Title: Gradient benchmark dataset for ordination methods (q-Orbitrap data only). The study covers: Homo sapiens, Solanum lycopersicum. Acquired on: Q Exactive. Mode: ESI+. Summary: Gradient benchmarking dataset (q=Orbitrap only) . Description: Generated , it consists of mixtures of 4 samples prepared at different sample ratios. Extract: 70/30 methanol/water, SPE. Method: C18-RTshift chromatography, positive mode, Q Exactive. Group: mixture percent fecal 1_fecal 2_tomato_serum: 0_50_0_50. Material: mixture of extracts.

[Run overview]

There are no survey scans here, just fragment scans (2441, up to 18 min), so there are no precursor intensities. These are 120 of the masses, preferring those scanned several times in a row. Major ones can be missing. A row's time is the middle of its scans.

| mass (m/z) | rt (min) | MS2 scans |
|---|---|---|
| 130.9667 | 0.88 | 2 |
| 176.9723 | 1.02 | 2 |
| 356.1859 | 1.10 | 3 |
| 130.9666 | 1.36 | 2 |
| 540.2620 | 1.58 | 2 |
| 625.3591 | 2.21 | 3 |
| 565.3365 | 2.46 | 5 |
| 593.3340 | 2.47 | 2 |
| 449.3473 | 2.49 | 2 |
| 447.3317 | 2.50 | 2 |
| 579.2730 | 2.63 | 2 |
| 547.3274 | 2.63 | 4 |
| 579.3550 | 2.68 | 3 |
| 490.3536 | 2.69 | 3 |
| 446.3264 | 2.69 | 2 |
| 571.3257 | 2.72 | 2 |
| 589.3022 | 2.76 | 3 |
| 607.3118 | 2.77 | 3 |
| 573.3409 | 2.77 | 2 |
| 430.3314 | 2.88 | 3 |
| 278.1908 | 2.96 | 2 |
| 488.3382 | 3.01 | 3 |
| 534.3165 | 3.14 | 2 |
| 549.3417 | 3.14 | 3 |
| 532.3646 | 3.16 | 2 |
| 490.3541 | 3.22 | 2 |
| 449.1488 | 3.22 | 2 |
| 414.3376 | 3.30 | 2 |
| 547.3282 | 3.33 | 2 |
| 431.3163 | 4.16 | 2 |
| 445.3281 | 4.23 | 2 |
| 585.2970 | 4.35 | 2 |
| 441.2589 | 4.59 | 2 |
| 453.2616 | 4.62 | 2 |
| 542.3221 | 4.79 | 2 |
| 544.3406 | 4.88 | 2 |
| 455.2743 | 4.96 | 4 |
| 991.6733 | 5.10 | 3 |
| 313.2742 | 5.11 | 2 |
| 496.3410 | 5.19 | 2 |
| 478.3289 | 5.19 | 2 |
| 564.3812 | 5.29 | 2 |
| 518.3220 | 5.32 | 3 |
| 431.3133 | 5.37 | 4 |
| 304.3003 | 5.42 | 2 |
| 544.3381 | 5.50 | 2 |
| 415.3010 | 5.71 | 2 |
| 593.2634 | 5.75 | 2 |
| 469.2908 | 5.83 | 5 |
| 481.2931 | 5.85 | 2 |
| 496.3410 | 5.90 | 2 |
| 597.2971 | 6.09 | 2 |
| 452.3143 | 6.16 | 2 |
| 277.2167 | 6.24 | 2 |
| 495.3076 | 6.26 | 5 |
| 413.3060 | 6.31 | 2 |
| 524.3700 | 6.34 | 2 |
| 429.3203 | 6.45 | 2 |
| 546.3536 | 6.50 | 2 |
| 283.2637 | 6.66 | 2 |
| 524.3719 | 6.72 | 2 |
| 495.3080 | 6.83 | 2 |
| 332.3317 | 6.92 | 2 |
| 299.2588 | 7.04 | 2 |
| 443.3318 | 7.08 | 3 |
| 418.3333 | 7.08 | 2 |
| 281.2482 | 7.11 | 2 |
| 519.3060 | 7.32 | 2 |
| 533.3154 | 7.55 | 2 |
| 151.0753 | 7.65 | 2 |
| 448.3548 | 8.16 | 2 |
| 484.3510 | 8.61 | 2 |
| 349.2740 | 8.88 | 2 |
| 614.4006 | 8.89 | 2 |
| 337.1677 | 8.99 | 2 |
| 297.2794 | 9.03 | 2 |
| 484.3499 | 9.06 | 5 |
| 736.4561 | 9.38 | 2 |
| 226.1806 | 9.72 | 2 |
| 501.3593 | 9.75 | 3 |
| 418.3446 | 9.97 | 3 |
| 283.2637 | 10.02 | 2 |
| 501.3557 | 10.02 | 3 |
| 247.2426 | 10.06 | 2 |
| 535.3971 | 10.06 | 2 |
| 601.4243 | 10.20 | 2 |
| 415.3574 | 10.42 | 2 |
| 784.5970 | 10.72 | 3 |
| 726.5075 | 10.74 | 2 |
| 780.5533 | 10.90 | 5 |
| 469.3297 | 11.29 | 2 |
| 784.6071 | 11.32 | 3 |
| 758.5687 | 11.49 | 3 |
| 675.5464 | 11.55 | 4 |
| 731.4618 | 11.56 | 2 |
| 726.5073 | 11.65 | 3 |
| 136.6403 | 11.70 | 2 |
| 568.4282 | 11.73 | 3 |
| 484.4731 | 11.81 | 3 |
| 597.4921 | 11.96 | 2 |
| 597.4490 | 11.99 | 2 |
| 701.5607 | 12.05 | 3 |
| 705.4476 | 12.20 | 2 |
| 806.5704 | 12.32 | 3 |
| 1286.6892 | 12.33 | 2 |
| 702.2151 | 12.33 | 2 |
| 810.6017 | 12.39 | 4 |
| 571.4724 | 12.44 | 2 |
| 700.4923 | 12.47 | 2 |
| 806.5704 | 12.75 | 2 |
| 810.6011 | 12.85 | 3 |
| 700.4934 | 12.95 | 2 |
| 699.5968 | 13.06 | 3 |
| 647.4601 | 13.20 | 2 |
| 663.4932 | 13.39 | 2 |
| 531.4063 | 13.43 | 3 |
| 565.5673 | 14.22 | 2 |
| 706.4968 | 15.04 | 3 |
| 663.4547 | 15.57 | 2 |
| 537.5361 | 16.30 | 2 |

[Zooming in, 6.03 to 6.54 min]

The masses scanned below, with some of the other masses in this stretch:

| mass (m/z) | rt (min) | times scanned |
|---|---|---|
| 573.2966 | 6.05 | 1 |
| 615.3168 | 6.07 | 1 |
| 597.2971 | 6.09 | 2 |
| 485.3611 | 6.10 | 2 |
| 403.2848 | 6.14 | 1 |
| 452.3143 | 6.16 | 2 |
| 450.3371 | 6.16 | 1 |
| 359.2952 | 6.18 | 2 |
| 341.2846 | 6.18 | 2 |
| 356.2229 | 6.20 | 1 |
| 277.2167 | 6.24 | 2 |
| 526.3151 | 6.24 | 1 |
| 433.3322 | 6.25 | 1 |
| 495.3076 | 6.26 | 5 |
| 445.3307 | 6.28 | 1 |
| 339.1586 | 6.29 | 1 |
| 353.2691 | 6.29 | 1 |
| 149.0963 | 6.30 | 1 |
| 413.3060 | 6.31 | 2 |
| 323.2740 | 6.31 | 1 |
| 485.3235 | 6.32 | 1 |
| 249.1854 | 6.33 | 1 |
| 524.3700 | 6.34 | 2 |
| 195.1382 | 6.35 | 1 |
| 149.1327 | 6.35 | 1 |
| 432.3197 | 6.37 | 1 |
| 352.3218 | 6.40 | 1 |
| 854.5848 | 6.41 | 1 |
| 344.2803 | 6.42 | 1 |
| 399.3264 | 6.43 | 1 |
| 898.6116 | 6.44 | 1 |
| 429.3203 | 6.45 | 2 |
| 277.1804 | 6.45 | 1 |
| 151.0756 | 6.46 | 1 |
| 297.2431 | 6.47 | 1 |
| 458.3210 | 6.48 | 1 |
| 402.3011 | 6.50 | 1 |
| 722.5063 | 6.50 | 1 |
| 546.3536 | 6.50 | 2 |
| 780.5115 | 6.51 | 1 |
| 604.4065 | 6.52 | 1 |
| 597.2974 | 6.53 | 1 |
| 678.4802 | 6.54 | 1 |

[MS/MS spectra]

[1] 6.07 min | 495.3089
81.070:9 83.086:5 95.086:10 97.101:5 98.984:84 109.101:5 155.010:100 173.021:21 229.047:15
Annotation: C24H48O8P+; most likely C24H47O8P as [M+H]+. No structure assigned.
Fragment ions: 81.070 C6H9+; 83.086 C6H11+; 95.086 C7H11+; 97.101 C7H13+; 98.984 H4O4P+; 109.101 C8H13+; 155.010 C3H8O5P+; 173.021 C3H10O6P+; 229.047 C6H14O7P+

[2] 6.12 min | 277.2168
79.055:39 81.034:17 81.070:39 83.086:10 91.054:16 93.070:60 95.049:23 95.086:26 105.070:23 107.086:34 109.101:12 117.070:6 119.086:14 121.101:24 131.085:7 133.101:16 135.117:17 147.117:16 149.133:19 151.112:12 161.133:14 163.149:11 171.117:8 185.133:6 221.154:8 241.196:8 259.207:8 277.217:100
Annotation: The ion is C18H29O2+. Possibly formed in the source.
Fragment ions: 79.055 C6H7+; 81.034 C5H5O+; 81.070 C6H9+; 83.086 C6H11+; 91.054 C7H7+; 93.070 C7H9+; 95.049 C6H7O+; 95.086 C7H11+; 105.070 C8H9+; 107.086 C8H11+; 109.101 C8H13+; 117.070 C9H9+; 119.086 C9H11+; 131.085 C10H11+; 133.101 C10H13+; 135.117 C10H15+; 147.117 C11H15+; 149.133 C11H17+; 151.112 C10H15O+; 161.133 C12H17+; 163.149 C12H19+; 221.154 C14H21O2+ (C4H8 lost); 241.196 C18H25+ (2 H2O lost); 259.207 C18H27O+ (H2O lost); 277.217 C18H29O2+ precursor

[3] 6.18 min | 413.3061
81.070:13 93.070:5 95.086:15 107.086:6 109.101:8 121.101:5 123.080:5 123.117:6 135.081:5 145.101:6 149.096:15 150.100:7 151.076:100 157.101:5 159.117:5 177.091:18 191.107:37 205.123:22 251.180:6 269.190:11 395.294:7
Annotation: The ion is C27H41O3+. Another ion of the same compound would help confirm this.
Fragment ions: 81.070 C6H9+; 93.070 C7H9+; 95.086 C7H11+; 107.086 C8H11+; 109.101 C8H13+; 123.080 C8H11O+; 123.117 C9H15+; 135.081 C9H11O+; 145.101 C11H13+; 149.096 C10H13O+; 151.076 C9H11O2+; 157.101 C12H13+; 159.117 C12H15+; 177.091 C11H13O2+; 191.107 C12H15O2+; 205.123 C13H17O2+; 251.180 C19H23+; 269.190 C19H25O+; 395.294 C27H39O2+ (H2O lost)

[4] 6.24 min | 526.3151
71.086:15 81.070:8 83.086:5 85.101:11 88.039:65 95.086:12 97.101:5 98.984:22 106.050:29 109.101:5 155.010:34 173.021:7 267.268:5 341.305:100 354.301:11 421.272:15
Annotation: Level 3: C24H48NO9P | [M+H]+ | LPS 18:0 or isomer.
Fragment ions: 95.086 C7H11+; 97.101 C7H13+; 98.984 H4O4P+; 106.050 C3H8NO3+; 109.101 C8H13+; 155.010 C3H8O5P+; 173.021 C3H10O6P+; 267.268 C18H35O+; 341.305 C21H41O3+; 354.301 C21H40NO3+; 421.272 C21H42O6P+

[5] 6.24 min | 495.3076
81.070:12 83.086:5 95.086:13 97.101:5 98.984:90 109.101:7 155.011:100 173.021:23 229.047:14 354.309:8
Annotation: C24H48O8P+; most likely C24H47O8P as [M+H]+. No structure assigned. Class: Glycerophospholipids.
Fragment ions: 81.070 C6H9+; 83.086 C6H11+; 95.086 C7H11+; 97.101 C7H13+; 98.984 H4O4P+; 109.101 C8H13+; 155.011 C3H8O5P+; 173.021 C3H10O6P+; 229.047 C6H14O7P+

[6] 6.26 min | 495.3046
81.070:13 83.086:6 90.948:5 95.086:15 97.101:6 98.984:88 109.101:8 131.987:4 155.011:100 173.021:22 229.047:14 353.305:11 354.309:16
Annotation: Fragments with one fitting formula: 109.101 C8H13+, 97.101 C7H13+, 95.086 C7H11+, 83.086 C6H11+, 81.070 C6H9+.

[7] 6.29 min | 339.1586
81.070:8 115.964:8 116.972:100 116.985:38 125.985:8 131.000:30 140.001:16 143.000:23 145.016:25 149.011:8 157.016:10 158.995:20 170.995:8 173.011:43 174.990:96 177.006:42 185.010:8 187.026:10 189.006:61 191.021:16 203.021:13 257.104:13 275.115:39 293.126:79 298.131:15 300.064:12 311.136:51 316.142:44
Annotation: Fragments with one fitting formula: 81.070 C6H9+.

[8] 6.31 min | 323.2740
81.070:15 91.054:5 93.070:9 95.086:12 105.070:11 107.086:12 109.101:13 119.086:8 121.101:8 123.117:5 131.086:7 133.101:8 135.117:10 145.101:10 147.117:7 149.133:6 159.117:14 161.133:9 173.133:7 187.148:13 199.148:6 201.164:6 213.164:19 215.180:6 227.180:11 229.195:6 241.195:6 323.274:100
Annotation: The ion is C24H35+.
Fragment ions: 81.070 C6H9+; 91.054 C7H7+; 93.070 C7H9+; 95.086 C7H11+; 105.070 C8H9+; 107.086 C8H11+; 109.101 C8H13+; 119.086 C9H11+; 123.117 C9H15+; 131.086 C10H11+; 133.101 C10H13+; 135.117 C10H15+; 145.101 C11H13+; 147.117 C11H15+; 149.133 C11H17+; 159.117 C12H15+; 161.133 C12H17+; 173.133 C13H17+; 187.148 C14H19+; 199.148 C15H19+; 201.164 C15H21+; 213.164 C16H21+; 215.180 C16H23+; 227.180 C17H23+ (C7H12 lost); 229.195 C17H25+ (C7H10 lost); 241.195 C18H25+ (C6H10 lost); 323.274 C24H35+ precursor

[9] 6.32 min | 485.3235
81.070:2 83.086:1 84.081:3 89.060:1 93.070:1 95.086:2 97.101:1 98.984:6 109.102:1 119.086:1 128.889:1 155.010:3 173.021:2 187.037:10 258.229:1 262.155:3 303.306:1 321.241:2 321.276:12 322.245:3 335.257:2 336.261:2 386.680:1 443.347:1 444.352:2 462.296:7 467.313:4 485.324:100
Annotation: Losses from the precursor: H2O to 467.313. Fragments with one fitting formula: 119.086 C9H11+, 109.102 C8H13+, 97.101 C7H13+, 95.086 C7H11+, 93.070 C7H9+, 89.060 C4H9O2+, 84.081 C5H10N+, 83.086 C6H11+, 81.070 C6H9+. Often a marker: 84.081 (lysine or pipecolate immonium); isomers are possible.

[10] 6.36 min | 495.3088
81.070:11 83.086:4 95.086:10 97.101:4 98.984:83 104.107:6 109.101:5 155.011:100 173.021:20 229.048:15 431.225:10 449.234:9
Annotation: C24H48O8P+; most likely C24H47O8P as [M+H]+. No structure assigned. Class: Glycerophospholipids.
Fragment ions: 81.070 C6H9+; 83.086 C6H11+; 95.086 C7H11+; 97.101 C7H13+; 98.984 H4O4P+; 109.101 C8H13+; 155.011 C3H8O5P+; 173.021 C3H10O6P+; 229.048 C6H14O7P+

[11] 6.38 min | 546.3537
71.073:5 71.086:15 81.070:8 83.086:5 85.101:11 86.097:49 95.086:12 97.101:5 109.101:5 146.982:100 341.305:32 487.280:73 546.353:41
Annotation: C26H54NNaO7P+; most likely C26H54NO7P as [M+Na]+. No structure assigned.
Fragment ions: 71.086 C5H11+; 81.070 C6H9+; 83.086 C6H11+; 85.101 C6H13+; 86.097 C5H12N+; 95.086 C7H11+; 97.101 C7H13+; 109.101 C8H13+; 146.982 C2H5NaO4P+; 341.305 C21H41O3+; 487.280 C23H45NaO7P+ (C3H9N lost); 546.353 C26H54NNaO7P+ precursor

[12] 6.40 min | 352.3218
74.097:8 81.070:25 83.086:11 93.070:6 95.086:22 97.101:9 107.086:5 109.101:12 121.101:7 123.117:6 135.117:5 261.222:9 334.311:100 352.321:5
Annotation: The ion is C22H42NO2+. A better scan would help confirm this.
Fragment ions: 74.097 C4H12N+; 81.070 C6H9+; 83.086 C6H11+; 93.070 C7H9+; 95.086 C7H11+; 97.101 C7H13+; 107.086 C8H11+; 109.101 C8H13+; 123.117 C9H15+; 135.117 C10H15+; 334.311 C22H40NO+ (H2O lost); 352.321 C22H42NO2+ precursor

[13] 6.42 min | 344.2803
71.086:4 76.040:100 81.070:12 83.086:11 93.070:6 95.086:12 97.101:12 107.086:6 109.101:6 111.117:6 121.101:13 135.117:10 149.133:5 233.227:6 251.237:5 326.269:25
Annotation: The ion is C19H38NO4+.
Fragment ions: 71.086 C5H11+; 76.040 C2H6NO2+; 81.070 C6H9+; 83.086 C6H11+; 93.070 C7H9+; 95.086 C7H11+; 97.101 C7H13+; 107.086 C8H11+; 109.101 C8H13+; 111.117 C8H15+; 135.117 C10H15+; 149.133 C11H17+; 233.227 C17H29+; 251.237 C17H31O+ (C2H7NO3 lost); 326.269 C19H36NO3+ (H2O lost)

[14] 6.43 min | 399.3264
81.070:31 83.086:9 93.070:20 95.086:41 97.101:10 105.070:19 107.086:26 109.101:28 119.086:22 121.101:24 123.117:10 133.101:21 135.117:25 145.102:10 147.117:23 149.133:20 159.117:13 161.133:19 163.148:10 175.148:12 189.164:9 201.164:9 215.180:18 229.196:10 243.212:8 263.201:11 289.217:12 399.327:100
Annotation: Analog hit: ChenoDeoxyCholic acid | CC(CCC(=O)O)C1CCC2C3C(O)CC4CC(O)CCC4(C)C3CCC12C | [M+H-2H2O]+ | delta +42.0470 | +C3H6. (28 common, 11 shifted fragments) Ion formula C27H43O2+.
Fragment ions: 81.070 C6H9+; 83.086 C6H11+; 93.070 C7H9+; 95.086 C7H11+; 97.101 C7H13+; 105.070 C8H9+; 107.086 C8H11+; 109.101 C8H13+; 119.086 C9H11+; 123.117 C9H15+; 133.101 C10H13+; 135.117 C10H15+; 145.102 C11H13+; 147.117 C11H15+; 149.133 C11H17+; 159.117 C12H15+; 161.133 C12H17+; 163.148 C12H19+; 175.148 C13H19+; 189.164 C14H21+; 201.164 C15H21+; 215.180 C16H23+; 229.196 C17H25+; 243.212 C18H27+; 263.201 C17H27O2+; 289.217 C19H29O2+; 399.327 C27H43O2+ precursor

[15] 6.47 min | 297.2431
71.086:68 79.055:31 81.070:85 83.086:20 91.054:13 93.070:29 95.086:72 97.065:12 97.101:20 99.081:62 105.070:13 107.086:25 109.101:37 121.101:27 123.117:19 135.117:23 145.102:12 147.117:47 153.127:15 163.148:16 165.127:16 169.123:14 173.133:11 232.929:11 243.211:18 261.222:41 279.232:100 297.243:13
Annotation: The ion is C18H33O3+.
Fragment ions: 71.086 C5H11+; 79.055 C6H7+; 81.070 C6H9+; 83.086 C6H11+; 91.054 C7H7+; 93.070 C7H9+; 95.086 C7H11+; 97.065 C6H9O+; 97.101 C7H13+; 99.081 C6H11O+; 105.070 C8H9+; 107.086 C8H11+; 109.101 C8H13+; 123.117 C9H15+; 135.117 C10H15+; 145.102 C11H13+; 147.117 C11H15+; 153.127 C10H17O+; 163.148 C12H19+; 165.127 C11H17O+; 169.123 C10H17O2+; 243.211 C18H27+ (3 H2O lost); 261.222 C18H29O+ (2 H2O lost); 279.232 C18H31O2+ (H2O lost); 297.243 C18H33O3+ precursor

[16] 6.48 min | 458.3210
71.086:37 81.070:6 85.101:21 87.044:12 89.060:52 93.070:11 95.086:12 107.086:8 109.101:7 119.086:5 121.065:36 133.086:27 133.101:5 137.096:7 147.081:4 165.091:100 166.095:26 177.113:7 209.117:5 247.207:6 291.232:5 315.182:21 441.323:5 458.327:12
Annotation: Fragments with one fitting formula: 137.096 C9H13O+, 133.086 C6H13O3+, 121.065 C8H9O+, 109.101 C8H13+, 107.086 C8H11+, 95.086 C7H11+, 93.070 C7H9+, 89.060 C4H9O2+, 87.044 C4H7O2+, 85.101 C6H13+, 81.070 C6H9+, 71.086 C5H11+. Often a marker: 133.086 (polyethylene glycol unit), 89.060 (polyethylene glycol unit); isomers are possible.

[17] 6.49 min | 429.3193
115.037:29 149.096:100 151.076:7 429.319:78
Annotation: C22H46NaO6+; most likely C22H46O6 as [M+Na]+. No structure assigned.
Fragment ions: 115.037 C3H8NaO3+; 149.096 C10H13O+; 151.076 C9H11O2+; 429.319 C22H46NaO6+ precursor

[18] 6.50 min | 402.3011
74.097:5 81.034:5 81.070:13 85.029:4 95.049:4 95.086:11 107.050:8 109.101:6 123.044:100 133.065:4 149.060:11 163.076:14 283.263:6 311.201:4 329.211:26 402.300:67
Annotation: The ion is C25H40NO3+.
Fragment ions: 74.097 C4H12N+; 81.034 C5H5O+; 81.070 C6H9+; 85.029 C4H5O2+; 95.049 C6H7O+; 95.086 C7H11+; 107.050 C7H7O+; 109.101 C8H13+; 123.044 C7H7O2+; 133.065 C9H9O+; 149.060 C9H9O2+; 163.076 C10H11O2+; 283.263 C18H35O2+; 329.211 C21H29O3+ (C4H11N lost); 402.300 C25H40NO3+ precursor

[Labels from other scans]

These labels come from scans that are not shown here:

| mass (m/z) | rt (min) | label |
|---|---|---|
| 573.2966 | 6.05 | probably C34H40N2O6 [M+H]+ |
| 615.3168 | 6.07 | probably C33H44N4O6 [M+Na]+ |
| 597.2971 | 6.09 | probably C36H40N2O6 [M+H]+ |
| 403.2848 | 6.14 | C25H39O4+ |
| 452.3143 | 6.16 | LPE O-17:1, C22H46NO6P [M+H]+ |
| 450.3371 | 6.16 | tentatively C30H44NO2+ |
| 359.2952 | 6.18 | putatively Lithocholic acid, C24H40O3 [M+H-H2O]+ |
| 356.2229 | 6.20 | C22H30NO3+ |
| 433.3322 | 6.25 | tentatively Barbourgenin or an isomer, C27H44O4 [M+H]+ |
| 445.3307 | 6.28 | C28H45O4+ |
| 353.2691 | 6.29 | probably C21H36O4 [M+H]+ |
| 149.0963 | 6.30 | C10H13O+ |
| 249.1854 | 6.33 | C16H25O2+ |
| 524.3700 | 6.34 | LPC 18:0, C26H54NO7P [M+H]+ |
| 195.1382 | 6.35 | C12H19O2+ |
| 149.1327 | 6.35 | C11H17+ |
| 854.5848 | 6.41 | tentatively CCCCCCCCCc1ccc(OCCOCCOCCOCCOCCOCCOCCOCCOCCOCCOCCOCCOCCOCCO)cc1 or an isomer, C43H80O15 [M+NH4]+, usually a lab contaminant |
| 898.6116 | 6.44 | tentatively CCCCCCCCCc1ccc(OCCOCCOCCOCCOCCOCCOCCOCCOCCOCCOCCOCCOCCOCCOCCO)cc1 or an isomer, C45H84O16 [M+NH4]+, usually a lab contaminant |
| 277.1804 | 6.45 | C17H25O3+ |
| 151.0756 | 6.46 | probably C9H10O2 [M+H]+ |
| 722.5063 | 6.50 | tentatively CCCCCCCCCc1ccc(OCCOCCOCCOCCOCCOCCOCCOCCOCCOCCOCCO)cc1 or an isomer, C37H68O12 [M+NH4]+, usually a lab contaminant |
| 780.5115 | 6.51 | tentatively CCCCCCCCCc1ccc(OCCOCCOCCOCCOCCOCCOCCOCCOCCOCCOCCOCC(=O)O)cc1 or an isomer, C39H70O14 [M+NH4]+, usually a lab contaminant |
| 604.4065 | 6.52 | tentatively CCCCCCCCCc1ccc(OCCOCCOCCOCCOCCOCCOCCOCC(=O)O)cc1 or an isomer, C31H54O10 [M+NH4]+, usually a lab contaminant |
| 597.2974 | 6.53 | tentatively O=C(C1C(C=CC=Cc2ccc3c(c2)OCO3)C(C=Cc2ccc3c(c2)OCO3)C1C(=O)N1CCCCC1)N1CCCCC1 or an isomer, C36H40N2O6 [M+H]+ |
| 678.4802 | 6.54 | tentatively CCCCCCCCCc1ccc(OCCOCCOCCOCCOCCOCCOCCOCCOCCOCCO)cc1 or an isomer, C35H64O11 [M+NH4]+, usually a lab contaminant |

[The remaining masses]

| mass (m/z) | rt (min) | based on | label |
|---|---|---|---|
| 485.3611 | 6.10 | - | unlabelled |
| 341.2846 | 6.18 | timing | probably [M+H-2H2O]+ of the molecule that gives 359.2952 (putatively Lithocholic acid) |
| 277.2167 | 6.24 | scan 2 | C18H29O2+ |
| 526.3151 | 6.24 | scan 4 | tentatively LPS 18:0 or an isomer, C24H48NO9P [M+H]+ |
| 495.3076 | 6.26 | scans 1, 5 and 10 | probably C24H47O8P [M+H]+ |
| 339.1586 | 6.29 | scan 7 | unlabelled |
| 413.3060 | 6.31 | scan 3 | probably C27H41O3+ |
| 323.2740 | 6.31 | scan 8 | C24H35+ |
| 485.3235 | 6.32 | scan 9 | unlabelled |
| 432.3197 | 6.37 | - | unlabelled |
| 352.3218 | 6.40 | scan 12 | probably C22H42NO2+ |
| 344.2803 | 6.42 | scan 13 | C19H38NO4+ |
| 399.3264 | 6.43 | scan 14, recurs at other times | C27H43O2+ (perhaps background, or a peak's tail) |
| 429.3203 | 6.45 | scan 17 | probably C22H46O6 [M+Na]+ |
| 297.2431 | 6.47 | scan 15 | C18H33O3+ |
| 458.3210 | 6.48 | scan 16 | unlabelled |
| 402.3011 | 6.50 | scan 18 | C25H40NO3+ |
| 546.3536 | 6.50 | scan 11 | probably C26H54NO7P [M+Na]+ |

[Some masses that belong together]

- At 6.18 min, 2 masses probably come from one molecule, putatively Lithocholic acid (C24H40O3): 359.2952 [M+H-H2O]+ and 341.2846 [M+H-2H2O]+.